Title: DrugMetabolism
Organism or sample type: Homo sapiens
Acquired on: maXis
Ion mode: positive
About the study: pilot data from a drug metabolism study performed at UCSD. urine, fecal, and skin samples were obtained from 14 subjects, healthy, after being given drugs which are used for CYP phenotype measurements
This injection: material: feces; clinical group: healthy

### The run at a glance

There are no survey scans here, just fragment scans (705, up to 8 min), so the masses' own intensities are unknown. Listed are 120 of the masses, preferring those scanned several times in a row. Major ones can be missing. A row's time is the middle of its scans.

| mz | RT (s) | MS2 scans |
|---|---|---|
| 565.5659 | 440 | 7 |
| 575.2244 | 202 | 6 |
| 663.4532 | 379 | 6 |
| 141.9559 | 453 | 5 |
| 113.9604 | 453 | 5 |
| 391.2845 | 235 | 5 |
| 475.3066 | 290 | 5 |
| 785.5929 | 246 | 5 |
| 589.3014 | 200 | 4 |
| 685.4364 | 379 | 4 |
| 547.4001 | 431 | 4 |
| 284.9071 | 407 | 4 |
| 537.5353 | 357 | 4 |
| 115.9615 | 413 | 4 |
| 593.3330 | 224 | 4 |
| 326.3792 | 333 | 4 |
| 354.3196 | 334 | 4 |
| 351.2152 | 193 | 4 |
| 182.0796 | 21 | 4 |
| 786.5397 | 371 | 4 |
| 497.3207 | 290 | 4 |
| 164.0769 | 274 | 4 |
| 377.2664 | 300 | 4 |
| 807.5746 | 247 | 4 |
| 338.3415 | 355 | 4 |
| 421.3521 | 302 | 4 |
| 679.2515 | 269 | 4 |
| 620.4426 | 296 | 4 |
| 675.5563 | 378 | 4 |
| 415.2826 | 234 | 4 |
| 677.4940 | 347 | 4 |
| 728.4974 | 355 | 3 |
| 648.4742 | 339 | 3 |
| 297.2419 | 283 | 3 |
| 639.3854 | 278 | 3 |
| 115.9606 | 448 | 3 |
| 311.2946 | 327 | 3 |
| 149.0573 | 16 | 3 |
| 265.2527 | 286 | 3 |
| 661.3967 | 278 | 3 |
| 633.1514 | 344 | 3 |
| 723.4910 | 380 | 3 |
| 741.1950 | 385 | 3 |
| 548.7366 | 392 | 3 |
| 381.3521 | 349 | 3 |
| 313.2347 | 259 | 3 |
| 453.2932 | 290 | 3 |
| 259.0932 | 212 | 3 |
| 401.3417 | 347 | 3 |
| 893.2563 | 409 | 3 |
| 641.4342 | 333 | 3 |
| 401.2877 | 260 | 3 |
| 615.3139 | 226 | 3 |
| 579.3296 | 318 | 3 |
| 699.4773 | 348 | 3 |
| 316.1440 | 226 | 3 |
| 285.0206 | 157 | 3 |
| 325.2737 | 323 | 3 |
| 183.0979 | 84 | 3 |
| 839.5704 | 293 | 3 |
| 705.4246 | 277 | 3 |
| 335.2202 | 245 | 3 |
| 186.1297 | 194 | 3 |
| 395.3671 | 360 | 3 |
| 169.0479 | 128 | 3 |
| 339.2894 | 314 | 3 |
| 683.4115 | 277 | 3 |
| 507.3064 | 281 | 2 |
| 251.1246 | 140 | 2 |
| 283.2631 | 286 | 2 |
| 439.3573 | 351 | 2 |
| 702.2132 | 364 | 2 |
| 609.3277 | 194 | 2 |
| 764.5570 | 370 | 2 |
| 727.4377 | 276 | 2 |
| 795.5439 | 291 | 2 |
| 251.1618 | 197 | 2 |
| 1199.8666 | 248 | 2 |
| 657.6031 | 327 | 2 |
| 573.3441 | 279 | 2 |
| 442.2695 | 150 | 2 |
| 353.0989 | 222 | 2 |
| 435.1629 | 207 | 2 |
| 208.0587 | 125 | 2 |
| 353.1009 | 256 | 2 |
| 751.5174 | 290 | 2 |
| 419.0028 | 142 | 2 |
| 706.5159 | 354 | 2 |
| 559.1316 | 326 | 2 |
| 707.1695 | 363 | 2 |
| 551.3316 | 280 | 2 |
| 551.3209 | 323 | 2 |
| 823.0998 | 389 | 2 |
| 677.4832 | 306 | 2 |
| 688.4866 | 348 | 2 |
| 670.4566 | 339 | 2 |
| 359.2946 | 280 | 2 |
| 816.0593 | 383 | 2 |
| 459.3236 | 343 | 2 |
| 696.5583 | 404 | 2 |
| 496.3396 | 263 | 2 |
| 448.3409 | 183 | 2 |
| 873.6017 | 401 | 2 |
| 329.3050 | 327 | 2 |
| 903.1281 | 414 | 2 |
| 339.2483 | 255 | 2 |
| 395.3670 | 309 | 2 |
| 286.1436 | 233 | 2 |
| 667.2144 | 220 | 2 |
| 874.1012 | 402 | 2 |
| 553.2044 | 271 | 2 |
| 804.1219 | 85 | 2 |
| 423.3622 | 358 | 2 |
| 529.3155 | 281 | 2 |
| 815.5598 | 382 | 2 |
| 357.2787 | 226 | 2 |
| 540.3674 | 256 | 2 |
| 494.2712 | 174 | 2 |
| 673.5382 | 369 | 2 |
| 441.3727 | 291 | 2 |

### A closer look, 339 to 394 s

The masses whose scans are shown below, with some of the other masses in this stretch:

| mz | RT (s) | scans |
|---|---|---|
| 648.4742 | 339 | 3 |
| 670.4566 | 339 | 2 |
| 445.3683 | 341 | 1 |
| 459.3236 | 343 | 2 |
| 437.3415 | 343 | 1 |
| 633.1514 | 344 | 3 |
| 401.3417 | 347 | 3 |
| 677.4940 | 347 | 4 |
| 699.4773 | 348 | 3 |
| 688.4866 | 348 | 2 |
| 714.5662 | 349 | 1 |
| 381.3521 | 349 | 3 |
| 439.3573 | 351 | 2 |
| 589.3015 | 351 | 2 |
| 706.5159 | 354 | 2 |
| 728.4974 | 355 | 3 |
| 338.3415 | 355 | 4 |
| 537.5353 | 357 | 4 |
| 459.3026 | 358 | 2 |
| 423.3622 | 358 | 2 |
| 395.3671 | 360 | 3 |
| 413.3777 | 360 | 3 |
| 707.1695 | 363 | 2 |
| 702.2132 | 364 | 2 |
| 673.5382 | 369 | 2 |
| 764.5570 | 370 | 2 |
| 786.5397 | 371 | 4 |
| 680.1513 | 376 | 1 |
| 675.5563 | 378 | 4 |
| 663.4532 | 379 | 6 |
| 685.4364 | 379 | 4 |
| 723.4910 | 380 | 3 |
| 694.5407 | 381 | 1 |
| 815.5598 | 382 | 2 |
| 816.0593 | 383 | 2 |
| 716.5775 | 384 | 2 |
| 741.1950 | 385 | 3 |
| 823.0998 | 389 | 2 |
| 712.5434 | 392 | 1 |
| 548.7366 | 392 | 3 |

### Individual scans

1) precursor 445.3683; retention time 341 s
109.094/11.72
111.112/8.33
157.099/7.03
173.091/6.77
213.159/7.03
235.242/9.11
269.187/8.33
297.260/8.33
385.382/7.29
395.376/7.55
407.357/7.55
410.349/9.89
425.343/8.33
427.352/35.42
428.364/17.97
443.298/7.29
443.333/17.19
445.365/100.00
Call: Tentative composition C29H49O3+.

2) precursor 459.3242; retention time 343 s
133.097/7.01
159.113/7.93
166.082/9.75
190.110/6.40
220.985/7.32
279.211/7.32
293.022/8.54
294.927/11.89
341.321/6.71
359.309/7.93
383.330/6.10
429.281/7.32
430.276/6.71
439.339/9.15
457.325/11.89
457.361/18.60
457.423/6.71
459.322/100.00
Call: Tentative composition C30H44NaO2+. Another ion of the same compound would help confirm this.

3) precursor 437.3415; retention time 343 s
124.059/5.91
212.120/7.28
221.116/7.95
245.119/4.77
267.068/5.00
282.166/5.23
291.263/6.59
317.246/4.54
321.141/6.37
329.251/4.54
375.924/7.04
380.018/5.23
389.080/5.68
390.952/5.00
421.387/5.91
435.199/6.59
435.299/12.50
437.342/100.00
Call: Tentative composition C30H45O2+. This scan alone may not settle the call.

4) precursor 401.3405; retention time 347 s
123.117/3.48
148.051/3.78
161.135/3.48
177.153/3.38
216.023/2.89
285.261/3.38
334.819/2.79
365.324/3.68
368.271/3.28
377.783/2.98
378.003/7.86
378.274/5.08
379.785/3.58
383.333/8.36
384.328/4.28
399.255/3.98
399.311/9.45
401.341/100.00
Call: Tentative composition C27H45O2+.

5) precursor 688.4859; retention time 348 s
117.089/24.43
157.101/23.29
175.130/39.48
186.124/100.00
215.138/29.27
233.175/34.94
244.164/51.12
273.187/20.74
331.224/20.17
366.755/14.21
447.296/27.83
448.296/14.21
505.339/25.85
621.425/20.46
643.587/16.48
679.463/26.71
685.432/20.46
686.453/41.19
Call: Fragments with one fitting formula: 157.101 C12H13+.

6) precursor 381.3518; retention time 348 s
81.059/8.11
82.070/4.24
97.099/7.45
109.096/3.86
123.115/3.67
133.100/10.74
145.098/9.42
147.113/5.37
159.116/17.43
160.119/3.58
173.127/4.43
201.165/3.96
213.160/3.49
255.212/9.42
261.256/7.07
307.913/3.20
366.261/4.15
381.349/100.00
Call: Tentative composition C28H45+.

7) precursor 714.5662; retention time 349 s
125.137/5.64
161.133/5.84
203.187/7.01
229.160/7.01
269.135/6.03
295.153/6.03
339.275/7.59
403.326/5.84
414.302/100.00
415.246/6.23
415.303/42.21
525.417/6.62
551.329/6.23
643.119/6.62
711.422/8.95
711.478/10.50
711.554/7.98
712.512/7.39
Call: Tentative composition C44H76NO6+. Confidence 0.61.
Fragment ions: 161.133 C12H17+ | 229.160 C16H21O+ | 269.135 C14H21O5+ | 295.153 C16H23O5+ | 414.302 C26H40NO3+ | 415.246 C25H35O5+ | 525.417 C31H57O6+
Structure candidates for C44H75NO6 [M+H]+, most likely first: CCCCCCCCC=CCCCCCCCC(=O)OC1CCC2(C)C(CCC3C2CC(O)C2(C)C(C(C)CCC(=O)NCC(=O)O)CCC32)C1 (in silico) 0.12 | something else 0.88

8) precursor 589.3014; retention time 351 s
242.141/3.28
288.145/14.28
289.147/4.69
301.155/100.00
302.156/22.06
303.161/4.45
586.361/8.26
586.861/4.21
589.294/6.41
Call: C33H41N4O6+; most likely C33H40N4O6 as [M+H]+. No structure assigned. Confidence 0.74.
Structure candidates for C33H40N4O6 [M+H]+, most likely first: CCC1=C(C)C(=Cc2[nH]c(Cc3[nH]c(C=C4NC(=O)C(CC)=C4C)c(C)c3CCC(=O)O)c(CCC(=O)O)c2C)NC1=O 0.25 | CCC1=C(C)C(=Cc2[nH]c(Cc3[nH]c(C=C4NC(=O)C(C)=C4CC)c(C)c3CCC(=O)O)c(CCC(=O)O)c2C)NC1=O 0.20 | CCC1=C(C)C(=O)N=C1Cc1[nH]c(Cc2[nH]c(CC3=NC(=O)C(C)=C3CC)c(C)c2CCC(=O)O)c(CCC(=O)O)c1C 0.06 | CCC1=C(C)C(=O)NC1=Cc1[nH]c(Cc2[nH]c(CC3=NC(=O)C(C)=C3CC)c(CCC(=O)O)c2C)c(C)c1CCC(=O)O 0.04 | something else 0.45

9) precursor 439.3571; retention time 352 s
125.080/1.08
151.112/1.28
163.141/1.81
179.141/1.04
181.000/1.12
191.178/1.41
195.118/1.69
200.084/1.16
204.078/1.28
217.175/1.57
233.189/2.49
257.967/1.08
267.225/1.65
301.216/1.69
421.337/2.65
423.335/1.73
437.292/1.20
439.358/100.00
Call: Composition C30H47O2+; not identified further. This scan alone may not settle the call.

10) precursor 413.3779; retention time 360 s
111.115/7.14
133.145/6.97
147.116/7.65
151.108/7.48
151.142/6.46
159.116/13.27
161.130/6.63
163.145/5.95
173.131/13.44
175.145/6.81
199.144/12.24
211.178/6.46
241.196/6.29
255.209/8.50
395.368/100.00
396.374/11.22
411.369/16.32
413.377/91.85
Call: Composition C29H49O+; not identified further. Confidence 0.93.
Fragment ions: 111.115 C8H15+ | 147.116 C11H15+ | 159.116 C12H15+ | 173.131 C13H17+ | 241.196 C18H25+ | 255.209 C19H27+ | 395.368 C29H47+ loss of H2O | 413.377 C29H49O+ precursor
Structure candidates for C29H48O [M+H]+, most likely first: CC(C)CCCC(C)C1CCC2C3=CC=C4CCC(O)CCC4(C)C(CCC21C)C3 0.06 | 4,4-dimethyl-8,14-cholestadien-3beta-ol, CC(C)CCCC(C)C1CC=C2C3=C(CCC21C)C1(C)CCC(O)C(C)(C)C1CC3 0.04 | something else 0.90

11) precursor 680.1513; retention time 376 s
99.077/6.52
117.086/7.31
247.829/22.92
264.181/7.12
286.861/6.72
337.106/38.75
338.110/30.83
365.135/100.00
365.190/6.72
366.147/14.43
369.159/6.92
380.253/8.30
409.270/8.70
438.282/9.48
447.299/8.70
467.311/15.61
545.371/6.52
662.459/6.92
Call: Not annotated.

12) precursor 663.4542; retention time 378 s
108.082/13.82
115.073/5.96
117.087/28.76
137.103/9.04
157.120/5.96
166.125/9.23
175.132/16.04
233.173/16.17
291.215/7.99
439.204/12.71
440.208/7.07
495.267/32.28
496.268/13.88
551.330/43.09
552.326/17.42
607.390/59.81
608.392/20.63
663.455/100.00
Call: [M+H]+ of C42H63O4P. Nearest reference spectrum Tris(2,4-di-tert-butylphenyl)phosphate, CC(C)(C)c1ccc(OP(=O)(Oc2ccc(C(C)(C)C)cc2C(C)(C)C)Oc2ccc(C(C)(C)C)cc2C(C)(C)C)c(C(C)(C)C)c1; the fit is partial, so an isomer is as likely. Compound class: Organic acids and derivatives > Organic phosphoric acids and derivatives.
Fragment ions: 439.204 C26H32O4P+ | 495.267 C30H40O4P+ | 551.330 C34H48O4P+ | 607.390 C38H56O4P+ loss of C4H8 | 663.455 C42H64O4P+ precursor

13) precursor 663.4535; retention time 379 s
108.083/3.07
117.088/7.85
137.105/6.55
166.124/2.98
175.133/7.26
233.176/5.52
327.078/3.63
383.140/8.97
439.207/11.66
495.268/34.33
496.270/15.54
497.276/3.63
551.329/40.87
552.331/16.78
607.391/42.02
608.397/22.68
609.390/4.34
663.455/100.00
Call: Neutral formula C42H63O4P ([M+H]+); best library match Tris(2,4-di-tert-butylphenyl)phosphate, SMILES c1cc(OP(=O)(Oc2ccc(C(C)(C)C)cc2C(C)(C)C)Oc2ccc(C(C)(C)C)cc2C(C)(C)C)c(C(C)(C)C)cc1C(C)(C)C. No standard was run, so an isomer is possible. Belongs to Organic phosphoric acids and derivatives.
Fragment ions: 383.140 C22H24O4P+ | 495.268 C30H40O4P+ | 551.329 C34H48O4P+ | 607.391 C38H56O4P+ loss of C4H8 | 663.455 C42H64O4P+ precursor

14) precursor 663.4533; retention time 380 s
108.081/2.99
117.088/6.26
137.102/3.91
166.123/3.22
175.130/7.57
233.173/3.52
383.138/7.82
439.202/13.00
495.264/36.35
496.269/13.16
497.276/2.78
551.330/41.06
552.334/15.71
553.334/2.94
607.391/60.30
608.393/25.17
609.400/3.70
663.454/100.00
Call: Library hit: Tris(2,4-di-tert-butylphenyl)phosphate; C42H63O4P; [M+H]+; CC(C)(C)c1ccc(OP(=O)(Oc2ccc(C(C)(C)C)cc2C(C)(C)C)Oc2ccc(C(C)(C)C)cc2C(C)(C)C)c(C(C)(C)C)c1. A positional isomer or stereoisomer could give the same spectrum. Compound class: Organic acids and derivatives > Organic phosphoric acids and derivatives.
Fragment ions: 383.138 C22H24O4P+ | 439.202 C26H32O4P+ | 495.264 C30H40O4P+ | 497.276 C30H42O4P+ | 551.330 C34H48O4P+ | 607.391 C38H56O4P+ loss of C4H8 | 609.400 C38H58O4P+ loss of C4H6 | 663.454 C42H64O4P+ precursor

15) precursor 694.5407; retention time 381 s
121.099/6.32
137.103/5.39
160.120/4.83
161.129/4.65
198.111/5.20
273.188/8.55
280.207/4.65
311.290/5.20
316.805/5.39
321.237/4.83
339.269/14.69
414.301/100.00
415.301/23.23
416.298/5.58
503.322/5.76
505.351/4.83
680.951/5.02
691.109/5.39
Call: Tentative composition C44H72NO5+. Confidence 0.52.
Fragment ions: 121.099 C9H13+ | 198.111 C10H16NO3+ | 280.207 C20H26N+ | 311.290 C20H39O2+ | 339.269 C24H35O+ | 414.301 C26H40NO3+

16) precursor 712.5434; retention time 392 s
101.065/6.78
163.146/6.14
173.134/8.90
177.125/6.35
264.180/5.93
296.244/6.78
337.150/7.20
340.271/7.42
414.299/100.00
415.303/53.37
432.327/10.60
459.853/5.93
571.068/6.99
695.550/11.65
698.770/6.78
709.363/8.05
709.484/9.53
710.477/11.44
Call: C44H74NO6+; most likely C44H73NO6 as [M+H]+. No structure assigned. This scan alone may not settle the call. Confidence 0.76.
Fragment ions: 177.125 C12H17O+ | 264.180 C12H26NO5+ | 414.299 C26H40NO3+ | 415.303 C23H43O6+ | 432.327 C23H46NO6+
Structure candidates for C44H73NO6 [M+H]+, most likely first: CCCCCC=CCC=CCCCCCCCC(=O)OC1CCC2(C)C(CCC3C2CC(O)C2(C)C(C(C)CCC(=O)NCC(=O)O)CCC32)C1 0.35 | something else 0.65

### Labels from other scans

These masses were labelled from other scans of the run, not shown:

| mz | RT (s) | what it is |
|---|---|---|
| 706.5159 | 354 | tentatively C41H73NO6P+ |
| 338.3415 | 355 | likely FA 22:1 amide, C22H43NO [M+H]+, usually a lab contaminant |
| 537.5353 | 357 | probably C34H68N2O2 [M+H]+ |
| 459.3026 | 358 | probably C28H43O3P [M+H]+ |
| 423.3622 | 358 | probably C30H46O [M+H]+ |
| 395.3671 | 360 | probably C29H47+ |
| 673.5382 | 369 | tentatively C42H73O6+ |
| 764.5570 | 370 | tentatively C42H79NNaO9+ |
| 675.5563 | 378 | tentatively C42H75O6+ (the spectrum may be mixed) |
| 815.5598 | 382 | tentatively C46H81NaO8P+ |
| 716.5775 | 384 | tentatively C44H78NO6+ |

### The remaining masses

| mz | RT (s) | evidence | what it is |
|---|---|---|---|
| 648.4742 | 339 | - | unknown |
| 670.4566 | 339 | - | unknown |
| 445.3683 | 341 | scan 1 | tentatively C29H49O3+ |
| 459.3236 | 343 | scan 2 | tentatively C30H44NaO2+ |
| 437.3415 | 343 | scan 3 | tentatively C30H45O2+ |
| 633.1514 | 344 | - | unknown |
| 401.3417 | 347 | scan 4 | tentatively C27H45O2+ |
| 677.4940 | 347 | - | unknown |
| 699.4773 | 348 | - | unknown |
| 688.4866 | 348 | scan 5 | unknown |
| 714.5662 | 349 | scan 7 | tentatively C44H76NO6+ |
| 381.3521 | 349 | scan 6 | tentatively C28H45+ |
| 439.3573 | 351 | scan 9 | probably C30H47O2+ |
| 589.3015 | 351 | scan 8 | probably C33H40N4O6 [M+H]+ |
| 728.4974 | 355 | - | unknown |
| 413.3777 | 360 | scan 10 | C29H49O+ |
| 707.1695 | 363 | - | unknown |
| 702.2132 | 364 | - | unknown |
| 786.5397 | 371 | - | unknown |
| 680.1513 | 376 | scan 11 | unknown |
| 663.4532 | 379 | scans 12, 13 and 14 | putatively Tris(2,4-di-tert-butylphenyl)phosphate, C42H63O4P [M+H]+, usually a lab contaminant |
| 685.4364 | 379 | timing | probably [M+Na]+ of the molecule that gives 663.4532 (putatively Tris(2,4-di-tert-butylphenyl)phosphate), usually a lab contaminant |
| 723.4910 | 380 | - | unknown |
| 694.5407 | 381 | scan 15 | tentatively C44H72NO5+ |
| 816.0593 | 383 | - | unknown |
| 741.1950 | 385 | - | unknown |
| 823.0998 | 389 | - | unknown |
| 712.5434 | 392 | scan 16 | probably C44H73NO6 [M+H]+ |
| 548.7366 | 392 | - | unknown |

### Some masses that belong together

- At 379 s, 2 masses probably come from one molecule, putatively Tris(2,4-di-tert-butylphenyl)phosphate (C42H63O4P), usually a lab contaminant: 663.4532 [M+H]+ and 685.4364 [M+Na]+.